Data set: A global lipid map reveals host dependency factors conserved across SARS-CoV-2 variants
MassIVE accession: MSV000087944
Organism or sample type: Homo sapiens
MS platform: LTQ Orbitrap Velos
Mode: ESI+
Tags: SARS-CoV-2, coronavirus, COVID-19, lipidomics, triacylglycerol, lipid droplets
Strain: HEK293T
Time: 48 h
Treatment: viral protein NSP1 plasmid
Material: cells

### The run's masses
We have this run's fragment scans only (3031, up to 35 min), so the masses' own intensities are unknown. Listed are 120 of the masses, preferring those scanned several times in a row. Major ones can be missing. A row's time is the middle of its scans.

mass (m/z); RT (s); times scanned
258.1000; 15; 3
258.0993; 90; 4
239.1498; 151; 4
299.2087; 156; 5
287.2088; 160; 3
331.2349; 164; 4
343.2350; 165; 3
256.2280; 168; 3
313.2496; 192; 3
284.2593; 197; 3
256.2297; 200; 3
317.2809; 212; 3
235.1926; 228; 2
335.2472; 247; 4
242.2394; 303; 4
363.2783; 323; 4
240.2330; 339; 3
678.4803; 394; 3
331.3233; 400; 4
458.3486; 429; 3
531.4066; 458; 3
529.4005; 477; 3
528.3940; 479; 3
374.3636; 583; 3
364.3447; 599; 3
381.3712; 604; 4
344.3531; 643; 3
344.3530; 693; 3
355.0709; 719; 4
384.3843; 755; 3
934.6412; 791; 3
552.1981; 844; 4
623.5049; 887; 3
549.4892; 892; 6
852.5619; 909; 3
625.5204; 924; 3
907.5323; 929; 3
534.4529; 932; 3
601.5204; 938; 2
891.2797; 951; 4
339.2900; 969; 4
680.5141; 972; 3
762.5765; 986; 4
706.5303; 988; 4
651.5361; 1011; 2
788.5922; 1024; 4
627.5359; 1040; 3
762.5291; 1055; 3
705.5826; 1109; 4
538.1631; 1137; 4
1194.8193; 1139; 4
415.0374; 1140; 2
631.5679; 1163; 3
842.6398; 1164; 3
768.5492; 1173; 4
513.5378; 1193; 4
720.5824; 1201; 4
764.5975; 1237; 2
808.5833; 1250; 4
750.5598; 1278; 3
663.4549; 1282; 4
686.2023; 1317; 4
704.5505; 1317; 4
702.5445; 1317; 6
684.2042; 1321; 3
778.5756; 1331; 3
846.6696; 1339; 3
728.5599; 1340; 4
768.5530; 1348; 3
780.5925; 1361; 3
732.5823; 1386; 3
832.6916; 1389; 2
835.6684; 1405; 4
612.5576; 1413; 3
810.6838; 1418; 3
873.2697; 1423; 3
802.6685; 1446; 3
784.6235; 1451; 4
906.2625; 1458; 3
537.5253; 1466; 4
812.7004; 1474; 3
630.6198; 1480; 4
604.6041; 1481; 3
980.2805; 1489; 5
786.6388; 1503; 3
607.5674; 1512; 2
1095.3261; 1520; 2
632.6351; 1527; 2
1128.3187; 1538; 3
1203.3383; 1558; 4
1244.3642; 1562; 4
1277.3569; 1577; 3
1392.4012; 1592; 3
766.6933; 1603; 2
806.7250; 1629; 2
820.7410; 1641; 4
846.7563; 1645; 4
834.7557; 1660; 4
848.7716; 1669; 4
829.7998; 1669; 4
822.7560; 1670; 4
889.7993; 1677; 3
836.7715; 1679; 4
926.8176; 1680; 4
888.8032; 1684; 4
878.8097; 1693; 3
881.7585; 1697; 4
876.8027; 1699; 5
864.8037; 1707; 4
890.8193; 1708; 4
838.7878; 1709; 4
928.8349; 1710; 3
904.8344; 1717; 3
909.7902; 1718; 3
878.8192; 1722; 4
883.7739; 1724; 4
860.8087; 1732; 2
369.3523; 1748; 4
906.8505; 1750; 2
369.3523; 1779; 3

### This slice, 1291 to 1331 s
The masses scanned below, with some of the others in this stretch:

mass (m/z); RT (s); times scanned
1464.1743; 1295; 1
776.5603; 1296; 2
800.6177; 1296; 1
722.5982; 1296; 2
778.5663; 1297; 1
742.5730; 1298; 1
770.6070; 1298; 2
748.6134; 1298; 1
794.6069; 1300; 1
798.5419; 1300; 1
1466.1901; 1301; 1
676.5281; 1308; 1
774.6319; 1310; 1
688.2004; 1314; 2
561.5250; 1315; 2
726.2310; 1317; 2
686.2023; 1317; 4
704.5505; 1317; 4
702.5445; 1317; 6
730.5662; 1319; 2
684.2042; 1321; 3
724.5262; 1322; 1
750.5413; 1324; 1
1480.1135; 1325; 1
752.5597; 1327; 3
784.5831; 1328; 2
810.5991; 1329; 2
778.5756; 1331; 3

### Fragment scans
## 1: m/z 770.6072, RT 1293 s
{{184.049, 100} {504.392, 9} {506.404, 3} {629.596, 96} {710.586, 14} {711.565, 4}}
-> Best ion formula, uncertain: C44H85NO7P+. This scan alone may not settle the call.

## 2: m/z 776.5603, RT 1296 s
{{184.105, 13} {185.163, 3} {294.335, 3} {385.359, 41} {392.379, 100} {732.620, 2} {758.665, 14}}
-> Ion formula C45H79NO7P+; adduct and structure open. This scan alone may not settle the call. Much of the strong signal is not assigned to this ion.

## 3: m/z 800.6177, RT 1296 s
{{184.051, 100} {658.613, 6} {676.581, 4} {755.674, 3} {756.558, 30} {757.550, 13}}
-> Assigned product ions: 756.558 C42H79NO8P+, 658.613 C43H80NO3+. Best ion formula, uncertain: C45H87NO8P+.

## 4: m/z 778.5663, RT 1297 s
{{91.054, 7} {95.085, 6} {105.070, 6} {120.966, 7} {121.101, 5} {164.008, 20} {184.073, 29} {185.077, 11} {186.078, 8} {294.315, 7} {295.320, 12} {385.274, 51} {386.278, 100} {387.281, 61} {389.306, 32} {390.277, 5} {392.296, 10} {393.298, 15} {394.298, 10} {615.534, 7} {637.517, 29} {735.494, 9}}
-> By mass alone: 121.101 C9H13+, 105.070 C8H9+, 95.085 C7H11+, 91.054 C7H7+.

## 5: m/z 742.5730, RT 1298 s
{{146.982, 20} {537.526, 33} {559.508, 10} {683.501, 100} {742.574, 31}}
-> C40H82NNaO7P+; most likely C40H82NO7P as [M+Na]+. No structure assigned. Class: Glycerophospholipids.

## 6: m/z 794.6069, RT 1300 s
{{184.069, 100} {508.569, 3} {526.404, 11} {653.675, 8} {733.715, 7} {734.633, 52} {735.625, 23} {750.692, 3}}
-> Best ion formula, uncertain: C46H85NO7P+.

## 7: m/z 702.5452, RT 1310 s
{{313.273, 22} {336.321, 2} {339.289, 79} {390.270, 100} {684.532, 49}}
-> Ion formula C39H77NO7P+; adduct and structure open.

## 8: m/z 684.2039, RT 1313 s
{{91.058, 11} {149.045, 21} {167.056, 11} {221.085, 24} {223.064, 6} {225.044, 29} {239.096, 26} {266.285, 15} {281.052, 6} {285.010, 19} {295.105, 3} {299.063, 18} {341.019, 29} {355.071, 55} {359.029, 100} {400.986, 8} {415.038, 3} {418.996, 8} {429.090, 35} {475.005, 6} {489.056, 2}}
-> Reads as siloxane background ion.

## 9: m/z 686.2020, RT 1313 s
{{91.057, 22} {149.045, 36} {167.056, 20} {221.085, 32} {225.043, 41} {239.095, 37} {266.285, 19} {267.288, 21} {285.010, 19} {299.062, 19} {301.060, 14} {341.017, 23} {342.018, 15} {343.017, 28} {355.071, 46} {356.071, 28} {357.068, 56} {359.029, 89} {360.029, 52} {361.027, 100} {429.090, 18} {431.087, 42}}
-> Reads as siloxane background ion.

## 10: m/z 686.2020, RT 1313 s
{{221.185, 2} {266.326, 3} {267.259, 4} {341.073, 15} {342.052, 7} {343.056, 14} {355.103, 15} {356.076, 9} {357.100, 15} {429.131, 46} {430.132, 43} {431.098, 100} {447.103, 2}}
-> Reads as siloxane background ion. This scan alone may not settle the call.

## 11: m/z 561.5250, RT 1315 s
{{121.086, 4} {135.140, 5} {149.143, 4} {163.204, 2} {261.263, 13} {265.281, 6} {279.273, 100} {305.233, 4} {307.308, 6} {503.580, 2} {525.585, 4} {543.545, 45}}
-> Best ion formula, uncertain: C37H69O3+. This scan alone may not settle the call. Much of the strong signal is not assigned to this ion.

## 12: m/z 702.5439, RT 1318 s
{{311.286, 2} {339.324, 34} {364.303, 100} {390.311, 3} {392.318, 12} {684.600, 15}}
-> Ion formula C39H77NO7P+; adduct and structure open. This scan alone may not settle the call.

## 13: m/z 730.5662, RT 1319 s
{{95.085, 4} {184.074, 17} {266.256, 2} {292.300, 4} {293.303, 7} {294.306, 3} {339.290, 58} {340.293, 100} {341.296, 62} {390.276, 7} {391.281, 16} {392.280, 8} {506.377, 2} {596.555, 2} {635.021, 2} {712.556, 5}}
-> Best ion formula, uncertain: C41H79NO7P+. The selected precursor is its M+2 isotope peak.

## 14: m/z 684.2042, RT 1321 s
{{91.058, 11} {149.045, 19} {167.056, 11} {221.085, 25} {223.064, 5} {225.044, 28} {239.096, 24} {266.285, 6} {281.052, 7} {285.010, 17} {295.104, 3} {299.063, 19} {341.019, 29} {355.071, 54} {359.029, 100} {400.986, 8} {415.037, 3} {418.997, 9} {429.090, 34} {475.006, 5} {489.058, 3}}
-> Reads as siloxane background ion.

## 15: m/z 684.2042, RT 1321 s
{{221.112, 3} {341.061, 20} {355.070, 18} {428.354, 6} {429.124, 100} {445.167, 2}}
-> Reads as siloxane background ion. This scan alone may not settle the call.

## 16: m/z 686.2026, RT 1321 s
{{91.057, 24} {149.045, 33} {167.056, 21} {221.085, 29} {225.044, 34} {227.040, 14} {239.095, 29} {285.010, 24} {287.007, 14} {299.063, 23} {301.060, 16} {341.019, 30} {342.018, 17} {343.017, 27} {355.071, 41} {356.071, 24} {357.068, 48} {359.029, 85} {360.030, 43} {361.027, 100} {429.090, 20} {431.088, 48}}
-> Reads as siloxane background ion.

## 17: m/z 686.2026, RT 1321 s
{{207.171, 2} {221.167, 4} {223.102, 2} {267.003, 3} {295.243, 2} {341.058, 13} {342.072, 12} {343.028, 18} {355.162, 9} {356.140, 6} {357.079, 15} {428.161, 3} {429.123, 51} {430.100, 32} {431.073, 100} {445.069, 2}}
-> Reads as siloxane background ion. This scan alone may not settle the call.

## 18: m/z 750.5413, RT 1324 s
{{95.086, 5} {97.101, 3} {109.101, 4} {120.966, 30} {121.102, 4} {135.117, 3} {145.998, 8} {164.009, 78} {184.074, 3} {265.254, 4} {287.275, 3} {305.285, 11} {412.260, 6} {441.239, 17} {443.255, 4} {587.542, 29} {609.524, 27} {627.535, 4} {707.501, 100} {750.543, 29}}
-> Likely the lipid PE O-36:3 (C41H78NO7P, [M+Na]+). This ion alone may not settle the call.

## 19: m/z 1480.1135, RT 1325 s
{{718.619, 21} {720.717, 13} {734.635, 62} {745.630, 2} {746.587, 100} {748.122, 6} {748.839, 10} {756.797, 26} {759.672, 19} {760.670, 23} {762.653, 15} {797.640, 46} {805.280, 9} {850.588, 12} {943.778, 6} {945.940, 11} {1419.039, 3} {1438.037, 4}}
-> Best ion formula, uncertain: C84H157N2O14P2+. This ion alone may not settle the call. Much of the strong signal is not assigned to this ion.

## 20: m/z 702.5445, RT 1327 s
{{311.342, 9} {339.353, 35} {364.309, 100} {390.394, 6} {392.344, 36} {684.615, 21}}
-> Ion formula C39H77NO7P+; adduct and structure open. This scan alone may not settle the call.

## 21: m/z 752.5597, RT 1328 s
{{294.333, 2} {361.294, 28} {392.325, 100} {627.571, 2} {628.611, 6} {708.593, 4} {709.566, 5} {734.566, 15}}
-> Best ion formula, uncertain: C43H79NO7P+. This scan alone may not settle the call. Much of the strong signal is not assigned to this ion.

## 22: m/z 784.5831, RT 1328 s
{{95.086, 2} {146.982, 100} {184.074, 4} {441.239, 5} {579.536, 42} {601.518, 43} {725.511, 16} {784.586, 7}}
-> Peaks explained: 725.511 C39H75NaO8P+, 601.518 C37H70NaO4+, 579.536 C37H71O4+, 441.239 C21H39NaO6P+, 146.982 C2H5NaO4P+. Best ion formula, uncertain: C42H84NNaO8P+.

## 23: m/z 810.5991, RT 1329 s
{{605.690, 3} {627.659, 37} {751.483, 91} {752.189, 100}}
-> Ion formula C44H86NNaO8P+; adduct and structure open. This scan alone may not settle the call. Much of the strong signal is not assigned to this ion.

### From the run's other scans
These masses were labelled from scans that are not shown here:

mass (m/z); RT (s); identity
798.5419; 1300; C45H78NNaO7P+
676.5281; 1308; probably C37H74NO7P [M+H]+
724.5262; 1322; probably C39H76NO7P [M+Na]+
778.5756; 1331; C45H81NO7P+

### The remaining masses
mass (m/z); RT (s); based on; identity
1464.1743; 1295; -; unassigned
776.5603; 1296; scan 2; probably C45H79NO7P+ (the spectrum may be mixed)
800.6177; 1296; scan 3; tentatively C45H87NO8P+
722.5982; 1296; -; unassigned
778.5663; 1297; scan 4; unassigned
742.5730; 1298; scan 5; probably C40H82NO7P [M+Na]+
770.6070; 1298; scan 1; tentatively C44H85NO7P+
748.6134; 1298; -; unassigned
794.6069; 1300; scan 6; tentatively C46H85NO7P+
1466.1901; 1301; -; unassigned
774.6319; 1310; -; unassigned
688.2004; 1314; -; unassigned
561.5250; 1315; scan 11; tentatively C37H69O3+ (the spectrum may be mixed)
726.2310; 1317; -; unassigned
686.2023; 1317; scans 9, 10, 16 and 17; probably a siloxane background ion
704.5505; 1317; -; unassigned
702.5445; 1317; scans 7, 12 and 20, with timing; probably [M+H]+ of the molecule that gives 724.5262 (C39H76NO7P)
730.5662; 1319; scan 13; perhaps an isotope peak of C41H79NO7P+
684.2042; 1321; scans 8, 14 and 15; probably a siloxane background ion
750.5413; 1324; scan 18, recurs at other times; likely PE O-36:3, C41H78NO7P [M+Na]+ (perhaps background, or a peak's tail)
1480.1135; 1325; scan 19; tentatively C84H157N2O14P2+ (the spectrum may be mixed)
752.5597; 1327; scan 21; tentatively C43H79NO7P+ (the spectrum may be mixed)
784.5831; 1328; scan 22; tentatively C42H84NNaO8P+
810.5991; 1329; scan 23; probably C44H86NNaO8P+ (the spectrum may be mixed)

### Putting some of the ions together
- At 1322 s, 2 masses probably come from one molecule, C39H76NO7P: 724.5262 [M+Na]+ and 702.5445 [M+H]+.